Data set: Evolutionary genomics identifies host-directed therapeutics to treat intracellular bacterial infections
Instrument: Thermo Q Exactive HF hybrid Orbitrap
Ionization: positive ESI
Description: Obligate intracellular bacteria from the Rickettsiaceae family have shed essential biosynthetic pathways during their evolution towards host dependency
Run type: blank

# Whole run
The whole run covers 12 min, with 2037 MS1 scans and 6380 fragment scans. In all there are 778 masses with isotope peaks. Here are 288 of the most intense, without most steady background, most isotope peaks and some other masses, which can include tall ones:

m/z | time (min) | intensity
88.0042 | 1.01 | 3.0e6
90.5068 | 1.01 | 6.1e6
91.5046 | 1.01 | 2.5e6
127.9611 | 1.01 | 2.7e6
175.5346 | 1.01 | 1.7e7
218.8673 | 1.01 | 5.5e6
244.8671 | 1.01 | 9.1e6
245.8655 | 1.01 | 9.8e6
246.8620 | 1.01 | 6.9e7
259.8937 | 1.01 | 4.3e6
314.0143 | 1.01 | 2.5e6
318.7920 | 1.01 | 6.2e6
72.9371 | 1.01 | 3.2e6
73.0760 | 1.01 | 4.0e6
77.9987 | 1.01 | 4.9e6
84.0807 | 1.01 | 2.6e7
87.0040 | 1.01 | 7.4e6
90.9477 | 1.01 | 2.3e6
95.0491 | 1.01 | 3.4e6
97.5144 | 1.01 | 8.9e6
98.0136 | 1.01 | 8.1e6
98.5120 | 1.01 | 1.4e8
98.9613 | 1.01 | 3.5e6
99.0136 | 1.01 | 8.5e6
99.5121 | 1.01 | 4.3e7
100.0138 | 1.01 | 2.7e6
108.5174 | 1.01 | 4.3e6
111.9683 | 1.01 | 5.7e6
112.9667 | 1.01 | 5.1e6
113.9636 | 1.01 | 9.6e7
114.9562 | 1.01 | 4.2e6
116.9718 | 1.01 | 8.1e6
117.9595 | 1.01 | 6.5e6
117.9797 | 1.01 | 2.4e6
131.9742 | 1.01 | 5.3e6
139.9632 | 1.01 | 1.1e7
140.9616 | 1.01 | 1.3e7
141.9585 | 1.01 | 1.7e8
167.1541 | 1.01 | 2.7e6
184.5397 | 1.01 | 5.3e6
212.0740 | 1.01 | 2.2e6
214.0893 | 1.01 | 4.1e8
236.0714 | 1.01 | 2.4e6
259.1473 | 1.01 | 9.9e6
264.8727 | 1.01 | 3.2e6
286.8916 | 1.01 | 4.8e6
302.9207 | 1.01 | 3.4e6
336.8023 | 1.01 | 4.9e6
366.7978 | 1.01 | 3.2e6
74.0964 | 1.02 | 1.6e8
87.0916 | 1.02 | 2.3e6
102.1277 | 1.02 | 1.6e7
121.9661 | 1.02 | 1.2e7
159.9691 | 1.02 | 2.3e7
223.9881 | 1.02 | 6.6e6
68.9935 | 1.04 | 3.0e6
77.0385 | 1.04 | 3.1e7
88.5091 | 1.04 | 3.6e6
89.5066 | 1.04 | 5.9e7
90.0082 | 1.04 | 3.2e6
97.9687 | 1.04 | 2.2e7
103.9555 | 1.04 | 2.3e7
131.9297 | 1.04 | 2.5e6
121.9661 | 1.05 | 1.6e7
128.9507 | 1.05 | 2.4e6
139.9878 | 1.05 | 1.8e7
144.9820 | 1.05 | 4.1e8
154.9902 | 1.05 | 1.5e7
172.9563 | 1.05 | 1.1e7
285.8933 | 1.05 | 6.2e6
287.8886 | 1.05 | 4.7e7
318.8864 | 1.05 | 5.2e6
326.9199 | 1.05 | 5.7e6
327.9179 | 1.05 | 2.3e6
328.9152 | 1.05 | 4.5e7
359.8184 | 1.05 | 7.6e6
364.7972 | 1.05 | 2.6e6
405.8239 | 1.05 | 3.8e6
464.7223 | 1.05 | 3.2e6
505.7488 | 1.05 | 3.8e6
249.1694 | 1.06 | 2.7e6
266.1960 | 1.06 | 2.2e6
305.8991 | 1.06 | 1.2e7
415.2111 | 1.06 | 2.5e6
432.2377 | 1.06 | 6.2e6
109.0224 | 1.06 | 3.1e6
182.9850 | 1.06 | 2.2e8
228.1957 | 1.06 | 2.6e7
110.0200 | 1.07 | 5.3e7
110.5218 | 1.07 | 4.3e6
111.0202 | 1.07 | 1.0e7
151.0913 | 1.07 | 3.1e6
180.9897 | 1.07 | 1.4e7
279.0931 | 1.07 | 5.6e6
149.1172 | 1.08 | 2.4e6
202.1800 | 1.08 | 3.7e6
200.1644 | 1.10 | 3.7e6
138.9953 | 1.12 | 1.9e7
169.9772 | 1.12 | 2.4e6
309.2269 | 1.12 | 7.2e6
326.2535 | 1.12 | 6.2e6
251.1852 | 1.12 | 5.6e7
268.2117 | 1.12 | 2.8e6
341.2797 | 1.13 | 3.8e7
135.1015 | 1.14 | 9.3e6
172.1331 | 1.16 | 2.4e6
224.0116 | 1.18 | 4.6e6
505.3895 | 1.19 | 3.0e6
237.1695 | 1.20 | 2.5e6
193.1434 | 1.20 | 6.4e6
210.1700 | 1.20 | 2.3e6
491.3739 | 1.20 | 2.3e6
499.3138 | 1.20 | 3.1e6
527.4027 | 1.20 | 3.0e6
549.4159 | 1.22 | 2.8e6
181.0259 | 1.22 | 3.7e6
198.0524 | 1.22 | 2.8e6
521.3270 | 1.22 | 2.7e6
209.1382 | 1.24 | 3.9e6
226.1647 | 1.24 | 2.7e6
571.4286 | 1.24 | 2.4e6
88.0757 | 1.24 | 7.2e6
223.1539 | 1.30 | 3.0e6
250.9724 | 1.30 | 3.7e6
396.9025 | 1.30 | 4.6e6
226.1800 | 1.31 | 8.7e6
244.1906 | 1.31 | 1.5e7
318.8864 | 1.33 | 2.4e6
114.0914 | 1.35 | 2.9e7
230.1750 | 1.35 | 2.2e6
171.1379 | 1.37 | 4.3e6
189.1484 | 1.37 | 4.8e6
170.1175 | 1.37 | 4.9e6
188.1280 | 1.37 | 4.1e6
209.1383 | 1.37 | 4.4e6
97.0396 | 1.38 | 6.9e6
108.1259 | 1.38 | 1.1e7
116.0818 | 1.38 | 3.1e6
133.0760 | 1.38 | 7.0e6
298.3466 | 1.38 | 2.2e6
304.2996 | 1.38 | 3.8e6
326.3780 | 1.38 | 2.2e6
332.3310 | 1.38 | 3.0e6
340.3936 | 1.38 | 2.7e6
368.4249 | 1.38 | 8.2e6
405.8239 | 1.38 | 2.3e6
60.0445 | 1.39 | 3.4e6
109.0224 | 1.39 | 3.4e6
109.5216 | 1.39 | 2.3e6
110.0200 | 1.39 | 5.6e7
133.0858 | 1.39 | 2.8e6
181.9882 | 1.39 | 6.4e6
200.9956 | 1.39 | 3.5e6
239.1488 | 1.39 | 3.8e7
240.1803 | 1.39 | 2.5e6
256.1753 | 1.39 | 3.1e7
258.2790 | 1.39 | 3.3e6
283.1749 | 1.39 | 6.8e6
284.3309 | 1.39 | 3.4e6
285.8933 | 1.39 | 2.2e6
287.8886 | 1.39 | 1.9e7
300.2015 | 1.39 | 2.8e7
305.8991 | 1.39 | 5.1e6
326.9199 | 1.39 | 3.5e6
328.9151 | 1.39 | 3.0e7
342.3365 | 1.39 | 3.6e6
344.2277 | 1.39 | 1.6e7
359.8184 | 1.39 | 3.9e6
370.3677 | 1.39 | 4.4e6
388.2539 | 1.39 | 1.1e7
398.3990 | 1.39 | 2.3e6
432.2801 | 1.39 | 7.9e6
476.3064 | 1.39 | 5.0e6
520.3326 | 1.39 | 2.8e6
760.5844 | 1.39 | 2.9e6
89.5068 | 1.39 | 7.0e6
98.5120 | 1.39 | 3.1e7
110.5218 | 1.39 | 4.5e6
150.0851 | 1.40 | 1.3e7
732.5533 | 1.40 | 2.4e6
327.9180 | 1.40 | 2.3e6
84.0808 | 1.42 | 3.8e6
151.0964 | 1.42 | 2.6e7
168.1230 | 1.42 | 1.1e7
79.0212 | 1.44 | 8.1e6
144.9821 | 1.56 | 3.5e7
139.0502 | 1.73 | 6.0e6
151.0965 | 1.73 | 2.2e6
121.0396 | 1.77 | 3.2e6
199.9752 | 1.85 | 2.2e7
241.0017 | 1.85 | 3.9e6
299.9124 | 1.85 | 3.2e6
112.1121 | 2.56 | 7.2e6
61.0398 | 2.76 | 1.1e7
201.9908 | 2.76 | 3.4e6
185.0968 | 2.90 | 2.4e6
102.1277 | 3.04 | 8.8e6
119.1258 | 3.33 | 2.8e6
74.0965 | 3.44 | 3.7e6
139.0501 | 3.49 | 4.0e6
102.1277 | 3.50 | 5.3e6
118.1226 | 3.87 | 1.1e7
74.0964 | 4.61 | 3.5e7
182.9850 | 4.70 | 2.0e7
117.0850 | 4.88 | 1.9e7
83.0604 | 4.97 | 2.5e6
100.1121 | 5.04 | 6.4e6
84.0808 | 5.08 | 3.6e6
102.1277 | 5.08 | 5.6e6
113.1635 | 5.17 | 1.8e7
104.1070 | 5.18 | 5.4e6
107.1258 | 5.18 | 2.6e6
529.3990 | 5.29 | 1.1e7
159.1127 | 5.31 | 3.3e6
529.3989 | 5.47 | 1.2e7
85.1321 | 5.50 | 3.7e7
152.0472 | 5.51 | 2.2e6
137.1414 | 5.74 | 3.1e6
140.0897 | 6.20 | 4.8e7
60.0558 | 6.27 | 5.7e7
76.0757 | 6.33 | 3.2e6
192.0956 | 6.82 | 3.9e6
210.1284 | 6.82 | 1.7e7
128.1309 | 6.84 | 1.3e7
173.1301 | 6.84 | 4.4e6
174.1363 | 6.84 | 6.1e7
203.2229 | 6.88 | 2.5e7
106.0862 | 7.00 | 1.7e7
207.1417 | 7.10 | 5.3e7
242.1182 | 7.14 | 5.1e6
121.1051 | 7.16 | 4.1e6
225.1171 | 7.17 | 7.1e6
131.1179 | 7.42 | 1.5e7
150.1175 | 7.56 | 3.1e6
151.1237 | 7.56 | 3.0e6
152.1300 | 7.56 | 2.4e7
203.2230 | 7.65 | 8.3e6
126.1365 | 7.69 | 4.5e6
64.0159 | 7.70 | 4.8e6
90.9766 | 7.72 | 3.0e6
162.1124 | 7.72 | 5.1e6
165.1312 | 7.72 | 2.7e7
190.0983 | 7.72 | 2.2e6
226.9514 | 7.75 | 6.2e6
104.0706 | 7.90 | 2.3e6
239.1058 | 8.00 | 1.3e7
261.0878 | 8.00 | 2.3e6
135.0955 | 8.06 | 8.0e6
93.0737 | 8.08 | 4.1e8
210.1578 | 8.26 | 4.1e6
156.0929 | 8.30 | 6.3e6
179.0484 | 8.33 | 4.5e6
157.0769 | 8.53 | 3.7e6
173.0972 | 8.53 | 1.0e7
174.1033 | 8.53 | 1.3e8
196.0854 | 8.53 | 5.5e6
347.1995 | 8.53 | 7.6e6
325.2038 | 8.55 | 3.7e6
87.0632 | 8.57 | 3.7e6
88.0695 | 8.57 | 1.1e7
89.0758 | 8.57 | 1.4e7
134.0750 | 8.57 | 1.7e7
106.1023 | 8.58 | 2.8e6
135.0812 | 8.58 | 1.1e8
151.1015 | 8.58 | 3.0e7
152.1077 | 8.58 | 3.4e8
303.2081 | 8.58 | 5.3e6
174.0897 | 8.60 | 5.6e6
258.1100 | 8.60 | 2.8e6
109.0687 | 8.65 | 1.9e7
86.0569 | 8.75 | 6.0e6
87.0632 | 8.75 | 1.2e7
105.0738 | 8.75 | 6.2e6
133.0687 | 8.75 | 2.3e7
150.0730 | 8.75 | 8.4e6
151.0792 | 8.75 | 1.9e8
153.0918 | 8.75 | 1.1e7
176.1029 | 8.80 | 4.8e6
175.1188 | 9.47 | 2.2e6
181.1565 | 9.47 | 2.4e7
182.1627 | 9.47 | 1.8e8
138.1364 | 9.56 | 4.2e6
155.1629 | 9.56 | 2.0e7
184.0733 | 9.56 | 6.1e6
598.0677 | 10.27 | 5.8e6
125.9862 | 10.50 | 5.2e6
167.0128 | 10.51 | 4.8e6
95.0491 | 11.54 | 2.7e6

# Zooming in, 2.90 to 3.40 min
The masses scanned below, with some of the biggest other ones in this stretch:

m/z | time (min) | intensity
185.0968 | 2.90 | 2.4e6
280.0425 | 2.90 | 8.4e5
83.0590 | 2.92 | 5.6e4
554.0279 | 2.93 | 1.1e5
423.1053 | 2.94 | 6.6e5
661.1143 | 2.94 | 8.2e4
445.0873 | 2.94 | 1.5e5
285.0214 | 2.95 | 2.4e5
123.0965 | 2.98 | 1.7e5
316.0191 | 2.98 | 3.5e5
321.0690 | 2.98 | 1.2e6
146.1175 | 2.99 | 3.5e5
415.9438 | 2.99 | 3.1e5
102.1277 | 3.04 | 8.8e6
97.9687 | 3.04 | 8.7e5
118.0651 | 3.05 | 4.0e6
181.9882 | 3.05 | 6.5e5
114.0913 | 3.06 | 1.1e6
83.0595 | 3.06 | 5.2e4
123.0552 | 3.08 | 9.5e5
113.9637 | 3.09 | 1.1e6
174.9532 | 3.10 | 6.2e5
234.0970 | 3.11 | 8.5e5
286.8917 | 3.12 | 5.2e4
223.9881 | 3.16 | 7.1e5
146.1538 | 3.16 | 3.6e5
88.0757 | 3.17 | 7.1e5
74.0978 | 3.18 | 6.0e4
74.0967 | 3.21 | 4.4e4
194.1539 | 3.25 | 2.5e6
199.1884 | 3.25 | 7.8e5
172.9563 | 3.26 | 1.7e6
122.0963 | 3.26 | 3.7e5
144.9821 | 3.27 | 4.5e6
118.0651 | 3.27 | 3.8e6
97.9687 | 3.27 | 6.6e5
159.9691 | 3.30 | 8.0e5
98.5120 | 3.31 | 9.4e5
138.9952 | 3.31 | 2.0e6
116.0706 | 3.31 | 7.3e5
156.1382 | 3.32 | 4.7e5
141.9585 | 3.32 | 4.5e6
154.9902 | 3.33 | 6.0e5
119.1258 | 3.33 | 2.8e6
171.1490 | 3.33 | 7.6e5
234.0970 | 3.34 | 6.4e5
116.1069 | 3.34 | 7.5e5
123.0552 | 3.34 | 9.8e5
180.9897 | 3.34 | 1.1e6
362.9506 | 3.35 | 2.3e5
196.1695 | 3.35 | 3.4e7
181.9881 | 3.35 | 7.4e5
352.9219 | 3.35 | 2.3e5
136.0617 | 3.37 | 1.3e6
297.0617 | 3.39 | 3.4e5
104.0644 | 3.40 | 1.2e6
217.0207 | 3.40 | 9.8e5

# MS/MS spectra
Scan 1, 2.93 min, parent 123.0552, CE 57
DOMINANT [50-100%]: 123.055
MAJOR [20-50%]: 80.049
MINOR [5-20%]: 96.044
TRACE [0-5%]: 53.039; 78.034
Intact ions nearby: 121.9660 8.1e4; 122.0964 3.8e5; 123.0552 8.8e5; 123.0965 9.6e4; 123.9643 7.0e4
Precursor loses HCN to 96.044, HNCO to 80.049. [M+H]+ of C6H6N2O, probably Nicotinamide, NC(=O)c1cccnc1.
Ranked candidates for C6H6N2O [M+H]+: Nicotinamide, NC(=O)c1cccnc1, p=0.89 | not listed, p=0.11

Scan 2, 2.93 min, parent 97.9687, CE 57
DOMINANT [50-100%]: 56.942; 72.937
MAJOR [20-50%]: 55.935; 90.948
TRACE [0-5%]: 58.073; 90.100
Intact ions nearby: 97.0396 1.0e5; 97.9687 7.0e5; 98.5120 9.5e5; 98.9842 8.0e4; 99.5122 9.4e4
Reads as inorganic or metal-containing ion.

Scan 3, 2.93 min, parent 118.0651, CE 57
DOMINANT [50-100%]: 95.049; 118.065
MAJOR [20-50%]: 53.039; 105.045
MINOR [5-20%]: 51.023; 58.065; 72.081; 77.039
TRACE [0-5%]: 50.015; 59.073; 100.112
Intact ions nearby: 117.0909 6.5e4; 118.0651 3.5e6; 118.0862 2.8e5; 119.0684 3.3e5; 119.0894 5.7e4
The ion is C8H8N+.

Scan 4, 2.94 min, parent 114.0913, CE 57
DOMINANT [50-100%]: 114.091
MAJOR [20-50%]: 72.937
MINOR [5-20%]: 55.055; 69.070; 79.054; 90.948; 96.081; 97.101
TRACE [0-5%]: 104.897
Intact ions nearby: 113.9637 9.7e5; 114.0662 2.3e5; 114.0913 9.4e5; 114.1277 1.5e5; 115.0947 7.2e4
Precursor loses H2O + NH3 to 79.054, CH3NO to 69.070. The ion is C6H12NO+. The spectrum may be mixed.

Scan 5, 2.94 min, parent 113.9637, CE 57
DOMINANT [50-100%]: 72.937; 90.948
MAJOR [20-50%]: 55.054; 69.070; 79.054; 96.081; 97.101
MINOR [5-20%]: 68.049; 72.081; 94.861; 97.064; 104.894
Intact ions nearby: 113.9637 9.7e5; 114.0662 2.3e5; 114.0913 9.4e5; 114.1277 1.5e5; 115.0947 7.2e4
Probably not a sample metabolite as such: iron adduct ion, FeC2H4NO+. The spectrum may be mixed.

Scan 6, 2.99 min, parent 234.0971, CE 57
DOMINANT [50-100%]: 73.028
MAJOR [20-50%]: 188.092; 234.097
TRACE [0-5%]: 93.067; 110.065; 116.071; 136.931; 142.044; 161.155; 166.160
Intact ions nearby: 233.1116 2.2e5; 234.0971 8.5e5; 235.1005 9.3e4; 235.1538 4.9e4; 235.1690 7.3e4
The ion is C9H16NO6+.
Ranked candidates for C9H15NO6 [M+H]+: 2-[bis(2-formyloxyethyl)amino]ethyl formate, O=COCCN(CCOC=O)CCOC=O, p=0.42 | 3-[bis(2-formyloxyethyl)amino]propanoic acid, O=COCCN(CCOC=O)CCC(=O)O, p=0.05 | 3-[bis(2-carboxyethyl)amino]propanoic acid, O=C(O)CCN(CCC(=O)O)CCC(=O)O, p=0.04 | not listed, p=0.49

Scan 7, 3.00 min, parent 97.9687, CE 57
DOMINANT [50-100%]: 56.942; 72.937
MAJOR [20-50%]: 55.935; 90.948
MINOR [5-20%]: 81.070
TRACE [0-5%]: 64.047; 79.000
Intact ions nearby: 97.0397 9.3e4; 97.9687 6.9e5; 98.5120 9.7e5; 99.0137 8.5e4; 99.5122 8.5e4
Reads as inorganic or metal-containing ion.

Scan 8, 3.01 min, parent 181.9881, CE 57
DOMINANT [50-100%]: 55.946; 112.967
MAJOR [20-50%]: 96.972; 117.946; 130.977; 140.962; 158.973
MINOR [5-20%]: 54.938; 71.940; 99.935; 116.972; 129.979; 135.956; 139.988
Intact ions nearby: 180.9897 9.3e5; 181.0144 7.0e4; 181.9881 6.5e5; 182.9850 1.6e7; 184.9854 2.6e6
Reads as inorganic or metal-containing ion.

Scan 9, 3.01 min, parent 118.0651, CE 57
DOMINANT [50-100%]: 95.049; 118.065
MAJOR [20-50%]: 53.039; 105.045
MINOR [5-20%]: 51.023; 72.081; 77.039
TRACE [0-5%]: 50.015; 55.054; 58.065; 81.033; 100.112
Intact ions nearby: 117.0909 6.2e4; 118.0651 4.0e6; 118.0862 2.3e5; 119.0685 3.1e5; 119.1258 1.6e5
The ion is C8H8N+.

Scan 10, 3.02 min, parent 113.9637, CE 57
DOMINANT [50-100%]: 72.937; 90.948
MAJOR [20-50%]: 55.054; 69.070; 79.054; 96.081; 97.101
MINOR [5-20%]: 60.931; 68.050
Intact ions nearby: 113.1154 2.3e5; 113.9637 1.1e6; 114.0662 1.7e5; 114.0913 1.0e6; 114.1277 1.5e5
Probably not a sample metabolite as such: iron adduct ion, FeC2H4NO+. The spectrum may be mixed.

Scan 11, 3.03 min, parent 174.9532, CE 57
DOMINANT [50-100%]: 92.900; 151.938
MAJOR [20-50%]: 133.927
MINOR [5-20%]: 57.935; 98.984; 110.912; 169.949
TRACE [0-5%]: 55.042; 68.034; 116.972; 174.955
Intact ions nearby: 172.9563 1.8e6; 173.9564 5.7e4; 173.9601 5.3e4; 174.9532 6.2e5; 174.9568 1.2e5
Reads as inorganic or metal-containing ion.

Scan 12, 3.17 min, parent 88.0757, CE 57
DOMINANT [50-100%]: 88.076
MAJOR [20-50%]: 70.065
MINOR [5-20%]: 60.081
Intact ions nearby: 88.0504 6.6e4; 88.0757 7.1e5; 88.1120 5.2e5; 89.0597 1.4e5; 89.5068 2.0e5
The ion is C4H10NO+. May be an in-source fragment.

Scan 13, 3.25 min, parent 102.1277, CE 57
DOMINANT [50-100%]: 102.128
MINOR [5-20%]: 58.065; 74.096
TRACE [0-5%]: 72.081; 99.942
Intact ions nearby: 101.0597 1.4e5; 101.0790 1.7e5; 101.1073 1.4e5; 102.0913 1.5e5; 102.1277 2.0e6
Precursor loses C2H4 to 74.096. [M+H]+ of C6H15N, probably Triethylamine, CCN(CC)CC.
Ranked candidates for C6H15N [M+H]+: Triethylamine, CCN(CC)CC, p=0.77 | not listed, p=0.23

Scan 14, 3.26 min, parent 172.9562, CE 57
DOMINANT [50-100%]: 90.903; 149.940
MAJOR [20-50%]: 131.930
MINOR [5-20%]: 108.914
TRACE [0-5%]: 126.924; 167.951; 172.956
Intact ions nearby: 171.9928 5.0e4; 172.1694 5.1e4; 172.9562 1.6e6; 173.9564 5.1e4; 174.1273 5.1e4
Reads as inorganic or metal-containing ion.

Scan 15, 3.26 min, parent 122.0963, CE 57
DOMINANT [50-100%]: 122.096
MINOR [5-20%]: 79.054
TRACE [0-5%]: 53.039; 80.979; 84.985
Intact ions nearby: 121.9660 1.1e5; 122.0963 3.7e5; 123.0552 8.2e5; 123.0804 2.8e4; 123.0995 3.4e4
The ion is C8H12N+.

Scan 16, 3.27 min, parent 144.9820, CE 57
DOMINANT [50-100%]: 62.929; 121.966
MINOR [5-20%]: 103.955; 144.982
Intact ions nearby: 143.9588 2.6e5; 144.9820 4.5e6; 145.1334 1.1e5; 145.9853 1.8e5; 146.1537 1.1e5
Reads as inorganic or metal-containing ion.

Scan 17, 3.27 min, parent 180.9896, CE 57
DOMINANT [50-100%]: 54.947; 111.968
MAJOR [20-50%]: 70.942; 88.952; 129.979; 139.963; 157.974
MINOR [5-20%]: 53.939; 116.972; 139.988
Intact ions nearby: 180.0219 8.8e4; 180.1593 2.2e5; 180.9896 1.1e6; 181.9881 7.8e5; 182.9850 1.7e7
Reads as inorganic or metal-containing ion.

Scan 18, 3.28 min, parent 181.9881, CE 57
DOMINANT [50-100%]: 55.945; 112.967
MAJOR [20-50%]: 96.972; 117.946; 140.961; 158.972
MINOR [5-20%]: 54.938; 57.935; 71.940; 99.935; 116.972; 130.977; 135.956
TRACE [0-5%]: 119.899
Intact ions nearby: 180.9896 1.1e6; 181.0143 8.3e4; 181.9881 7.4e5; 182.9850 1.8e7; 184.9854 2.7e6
Reads as inorganic or metal-containing ion.

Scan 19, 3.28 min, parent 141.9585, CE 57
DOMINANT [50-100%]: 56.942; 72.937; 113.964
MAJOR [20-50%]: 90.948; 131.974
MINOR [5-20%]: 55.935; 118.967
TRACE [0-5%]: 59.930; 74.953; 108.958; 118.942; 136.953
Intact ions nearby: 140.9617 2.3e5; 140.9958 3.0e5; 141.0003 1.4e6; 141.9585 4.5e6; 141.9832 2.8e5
Reads as inorganic or metal-containing ion.

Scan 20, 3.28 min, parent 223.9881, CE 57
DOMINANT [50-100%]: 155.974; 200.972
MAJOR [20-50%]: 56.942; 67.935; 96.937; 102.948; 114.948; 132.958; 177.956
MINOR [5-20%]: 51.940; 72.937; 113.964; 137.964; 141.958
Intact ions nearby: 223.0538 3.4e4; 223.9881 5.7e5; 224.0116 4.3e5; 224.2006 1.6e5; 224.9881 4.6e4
Reads as inorganic or metal-containing ion. The spectrum may be mixed.

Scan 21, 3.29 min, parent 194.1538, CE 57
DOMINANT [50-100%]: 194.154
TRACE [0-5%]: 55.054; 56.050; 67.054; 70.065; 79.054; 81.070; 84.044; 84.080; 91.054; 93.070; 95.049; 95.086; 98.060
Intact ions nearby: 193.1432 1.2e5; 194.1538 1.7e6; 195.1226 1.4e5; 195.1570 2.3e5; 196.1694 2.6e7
Likely formula C12H19NO ([M+H]+, ion C12H20NO+).
Ranked candidates for C12H19NO [M+H]+: 1-azatricyclo[7.3.1.05,13]tridecan-2-one, O=C1CCC2CCCC3CCCN1C32, p=0.15 | 4-methyl-9-azatricyclo[7.3.0.03,5]dodecan-8-one, CC1C2CCC(=O)N3CCCC3CC12, p=0.06 | C=CCC1CCCC(=O)N2CCCC12, p=0.05 | not listed, p=0.74

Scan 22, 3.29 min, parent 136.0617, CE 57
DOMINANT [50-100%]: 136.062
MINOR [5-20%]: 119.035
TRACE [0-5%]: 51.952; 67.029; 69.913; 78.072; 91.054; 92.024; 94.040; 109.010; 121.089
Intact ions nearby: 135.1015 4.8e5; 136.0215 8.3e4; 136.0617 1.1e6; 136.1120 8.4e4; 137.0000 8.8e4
The ion is C5H6N5+.

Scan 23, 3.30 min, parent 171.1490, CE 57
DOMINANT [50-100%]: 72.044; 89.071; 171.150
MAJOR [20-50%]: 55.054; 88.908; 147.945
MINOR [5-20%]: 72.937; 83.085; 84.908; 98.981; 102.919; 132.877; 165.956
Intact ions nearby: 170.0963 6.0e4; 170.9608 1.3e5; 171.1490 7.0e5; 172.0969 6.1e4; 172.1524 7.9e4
[M+H]+ of C9H18N2O, probably 3-Cyclohexyl-1,1-dimethylurea, CN(C)C(=O)NC1CCCCC1.
Ranked candidates for C9H18N2O [M+H]+: 3-Cyclohexyl-1,1-dimethylurea, CN(C)C(=O)NC1CCCCC1, p=0.71 | not listed, p=0.29

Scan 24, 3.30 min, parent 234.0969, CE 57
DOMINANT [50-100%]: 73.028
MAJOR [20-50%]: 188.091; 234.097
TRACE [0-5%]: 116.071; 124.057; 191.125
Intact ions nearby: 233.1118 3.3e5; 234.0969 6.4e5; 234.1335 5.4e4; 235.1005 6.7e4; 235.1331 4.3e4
The ion is C9H16NO6+.
Ranked candidates for C9H15NO6 [M+H]+: 2-[bis(2-formyloxyethyl)amino]ethyl formate, O=COCCN(CCOC=O)CCOC=O, p=0.42 | 3-[bis(2-formyloxyethyl)amino]propanoic acid, O=COCCN(CCOC=O)CCC(=O)O, p=0.05 | 3-[bis(2-carboxyethyl)amino]propanoic acid, O=C(O)CCN(CCC(=O)O)CCC(=O)O, p=0.04 | not listed, p=0.49

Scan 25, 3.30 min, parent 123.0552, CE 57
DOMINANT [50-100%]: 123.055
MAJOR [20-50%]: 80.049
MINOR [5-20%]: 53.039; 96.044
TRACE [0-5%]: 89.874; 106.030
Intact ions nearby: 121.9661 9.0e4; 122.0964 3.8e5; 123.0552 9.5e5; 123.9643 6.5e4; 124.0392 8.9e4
Precursor loses HCN to 96.044, HNCO to 80.049. [M+H]+ of C6H6N2O; probably Nicotinamide, NC(=O)c1cccnc1 or a near isomer. Class: Pyridines and derivatives.
Ranked candidates for C6H6N2O [M+H]+: Nicotinamide, NC(=O)c1cccnc1, p=0.45 | not listed, p=0.55

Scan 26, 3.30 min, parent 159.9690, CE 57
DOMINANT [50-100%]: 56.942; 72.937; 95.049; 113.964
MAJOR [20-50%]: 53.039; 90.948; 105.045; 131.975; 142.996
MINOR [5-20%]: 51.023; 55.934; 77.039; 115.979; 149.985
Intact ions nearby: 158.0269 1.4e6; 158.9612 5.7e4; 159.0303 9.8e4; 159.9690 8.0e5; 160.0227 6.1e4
Probably not a sample metabolite as such: iron adduct ion, FeC3H6NO3+.

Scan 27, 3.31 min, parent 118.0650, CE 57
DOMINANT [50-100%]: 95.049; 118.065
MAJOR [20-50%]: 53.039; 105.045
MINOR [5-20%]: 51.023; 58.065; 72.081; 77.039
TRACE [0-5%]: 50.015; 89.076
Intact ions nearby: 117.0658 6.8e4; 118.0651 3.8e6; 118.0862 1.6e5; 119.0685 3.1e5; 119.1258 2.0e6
The ion is C8H8N+.

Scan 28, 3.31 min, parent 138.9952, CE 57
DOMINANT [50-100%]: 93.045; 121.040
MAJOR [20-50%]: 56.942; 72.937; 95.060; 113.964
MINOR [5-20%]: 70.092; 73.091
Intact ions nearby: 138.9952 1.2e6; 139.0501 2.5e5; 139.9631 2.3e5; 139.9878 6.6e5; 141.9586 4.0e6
Reads as inorganic or metal-containing ion. This scan alone may not settle the call.

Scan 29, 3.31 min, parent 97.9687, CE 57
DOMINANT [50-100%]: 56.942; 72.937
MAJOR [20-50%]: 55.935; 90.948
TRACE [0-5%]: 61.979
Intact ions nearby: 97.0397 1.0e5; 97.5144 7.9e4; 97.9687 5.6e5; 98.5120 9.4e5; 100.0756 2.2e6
Reads as inorganic or metal-containing ion.

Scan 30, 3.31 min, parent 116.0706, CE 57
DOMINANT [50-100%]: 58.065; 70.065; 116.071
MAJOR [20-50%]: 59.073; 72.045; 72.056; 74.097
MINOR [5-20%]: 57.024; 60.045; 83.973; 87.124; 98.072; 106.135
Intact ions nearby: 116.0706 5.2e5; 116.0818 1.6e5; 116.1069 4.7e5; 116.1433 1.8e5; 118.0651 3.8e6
Likely formula C5H9NO2 ([M+H]+, ion C5H10NO2+).
Ranked candidates for C5H9NO2 [M+H]+: Proline, O=C(O)C1CCCN1, p=0.34 | not listed, p=0.66

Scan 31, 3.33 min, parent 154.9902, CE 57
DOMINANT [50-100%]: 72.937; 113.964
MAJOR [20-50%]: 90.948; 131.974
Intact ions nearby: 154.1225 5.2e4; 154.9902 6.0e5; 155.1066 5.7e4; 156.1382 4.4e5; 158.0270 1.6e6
Reads as inorganic or metal-containing ion.

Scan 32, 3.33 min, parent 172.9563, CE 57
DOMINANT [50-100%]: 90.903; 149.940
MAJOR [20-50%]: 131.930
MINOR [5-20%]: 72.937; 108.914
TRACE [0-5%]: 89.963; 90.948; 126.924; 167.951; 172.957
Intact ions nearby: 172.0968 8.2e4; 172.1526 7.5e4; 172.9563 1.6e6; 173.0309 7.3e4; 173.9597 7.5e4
Reads as inorganic or metal-containing ion.

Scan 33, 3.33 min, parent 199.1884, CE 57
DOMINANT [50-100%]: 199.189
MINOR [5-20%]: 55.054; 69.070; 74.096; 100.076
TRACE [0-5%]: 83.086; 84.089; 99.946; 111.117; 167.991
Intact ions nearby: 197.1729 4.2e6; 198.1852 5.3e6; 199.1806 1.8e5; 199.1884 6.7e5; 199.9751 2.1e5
[M+H]+ of C12H23NO; best candidate, uncertain: Azacyclotridecan-2-one, O=C1CCCCCCCCCCCN1. The selected precursor is its M+1 isotope peak.

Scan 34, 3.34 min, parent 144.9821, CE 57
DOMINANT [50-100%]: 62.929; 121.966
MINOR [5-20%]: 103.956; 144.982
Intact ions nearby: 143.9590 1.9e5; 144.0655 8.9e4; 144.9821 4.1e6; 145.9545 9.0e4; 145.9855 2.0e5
Reads as inorganic or metal-containing ion.

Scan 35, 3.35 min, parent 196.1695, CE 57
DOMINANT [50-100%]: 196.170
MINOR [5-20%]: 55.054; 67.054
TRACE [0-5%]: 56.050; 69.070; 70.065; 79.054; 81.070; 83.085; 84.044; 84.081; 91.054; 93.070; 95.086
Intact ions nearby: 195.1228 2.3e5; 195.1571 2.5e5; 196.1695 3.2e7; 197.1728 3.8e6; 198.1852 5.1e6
The ion is C12H22NO+.

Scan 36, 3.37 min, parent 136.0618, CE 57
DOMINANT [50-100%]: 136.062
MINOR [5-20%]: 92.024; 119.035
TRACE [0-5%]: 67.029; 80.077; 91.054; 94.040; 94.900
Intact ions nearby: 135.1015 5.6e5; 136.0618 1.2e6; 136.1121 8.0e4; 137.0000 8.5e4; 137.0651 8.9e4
The ion is C5H6N5+.

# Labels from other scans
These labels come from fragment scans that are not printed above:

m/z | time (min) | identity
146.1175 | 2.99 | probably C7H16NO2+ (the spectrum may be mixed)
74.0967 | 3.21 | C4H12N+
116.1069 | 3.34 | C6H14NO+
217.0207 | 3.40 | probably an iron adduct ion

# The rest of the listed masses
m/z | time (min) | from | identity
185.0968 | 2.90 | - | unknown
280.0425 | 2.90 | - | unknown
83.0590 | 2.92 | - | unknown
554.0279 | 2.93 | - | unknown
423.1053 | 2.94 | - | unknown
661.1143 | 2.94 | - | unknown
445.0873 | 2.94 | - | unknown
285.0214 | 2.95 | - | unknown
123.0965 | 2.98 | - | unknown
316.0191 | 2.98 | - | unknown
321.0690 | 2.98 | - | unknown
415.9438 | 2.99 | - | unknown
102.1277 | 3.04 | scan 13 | likely Triethylamine, C6H15N [M+H]+, usually a lab contaminant
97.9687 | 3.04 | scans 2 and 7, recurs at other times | probably an inorganic or metal-containing ion (perhaps background, or a peak's tail)
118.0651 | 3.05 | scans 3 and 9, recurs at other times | probably C8H8N+ (perhaps background, or a peak's tail)
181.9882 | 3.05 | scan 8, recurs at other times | probably an inorganic or metal-containing ion (perhaps background, or a peak's tail)
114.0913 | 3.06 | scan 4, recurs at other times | probably C6H12NO+ (the spectrum may be mixed) (perhaps background, or a peak's tail)
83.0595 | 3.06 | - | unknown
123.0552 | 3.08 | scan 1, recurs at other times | likely Nicotinamide, C6H6N2O [M+H]+ (perhaps background, or a peak's tail)
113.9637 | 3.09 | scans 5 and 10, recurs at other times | probably an iron adduct ion (perhaps background, or a peak's tail)
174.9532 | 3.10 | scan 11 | probably an inorganic or metal-containing ion
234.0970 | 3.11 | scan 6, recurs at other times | C9H16NO6+ (perhaps background, or a peak's tail)
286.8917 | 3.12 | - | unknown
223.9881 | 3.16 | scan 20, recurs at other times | probably an inorganic or metal-containing ion (perhaps background, or a peak's tail)
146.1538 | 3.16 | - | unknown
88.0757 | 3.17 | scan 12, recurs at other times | C4H10NO+ (perhaps background, or a peak's tail)
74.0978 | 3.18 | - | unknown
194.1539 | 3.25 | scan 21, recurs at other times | probably C12H19NO [M+H]+ (perhaps background, or a peak's tail)
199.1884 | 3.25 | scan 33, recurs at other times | perhaps an isotope peak of C12H24NO+ (perhaps background, or a peak's tail)
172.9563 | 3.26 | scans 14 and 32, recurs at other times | probably an inorganic or metal-containing ion (perhaps background, or a peak's tail)
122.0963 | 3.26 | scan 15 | C8H12N+
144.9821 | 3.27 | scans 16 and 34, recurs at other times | probably an inorganic or metal-containing ion (perhaps background, or a peak's tail)
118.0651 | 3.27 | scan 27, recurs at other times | probably C8H8N+ (perhaps background, or a peak's tail)
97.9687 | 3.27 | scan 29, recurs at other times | probably an inorganic or metal-containing ion (perhaps background, or a peak's tail)
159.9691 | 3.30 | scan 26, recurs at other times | probably an iron adduct ion (perhaps background, or a peak's tail)
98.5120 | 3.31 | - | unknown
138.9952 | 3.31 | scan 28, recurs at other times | probably an inorganic or metal-containing ion (perhaps background, or a peak's tail)
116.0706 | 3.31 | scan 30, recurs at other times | probably C5H9NO2 [M+H]+ (perhaps background, or a peak's tail)
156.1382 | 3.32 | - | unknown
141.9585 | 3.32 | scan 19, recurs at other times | probably an inorganic or metal-containing ion (perhaps background, or a peak's tail)
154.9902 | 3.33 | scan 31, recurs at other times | probably an inorganic or metal-containing ion (perhaps background, or a peak's tail)
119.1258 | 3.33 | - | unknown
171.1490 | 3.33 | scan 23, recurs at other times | likely 3-Cyclohexyl-1,1-dimethylurea, C9H18N2O [M+H]+ (perhaps background, or a peak's tail)
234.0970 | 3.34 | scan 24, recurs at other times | C9H16NO6+ (perhaps background, or a peak's tail)
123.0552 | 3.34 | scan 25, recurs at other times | likely Nicotinamide or an isomer, C6H6N2O [M+H]+ (perhaps background, or a peak's tail)
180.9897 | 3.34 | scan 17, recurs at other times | probably an inorganic or metal-containing ion (perhaps background, or a peak's tail)
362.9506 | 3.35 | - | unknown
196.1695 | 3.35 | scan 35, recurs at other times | C12H22NO+ (perhaps background, or a peak's tail)
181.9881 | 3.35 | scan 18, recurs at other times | probably an inorganic or metal-containing ion (perhaps background, or a peak's tail)
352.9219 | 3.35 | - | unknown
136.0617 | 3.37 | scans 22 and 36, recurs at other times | C5H6N5+ (perhaps background, or a peak's tail)
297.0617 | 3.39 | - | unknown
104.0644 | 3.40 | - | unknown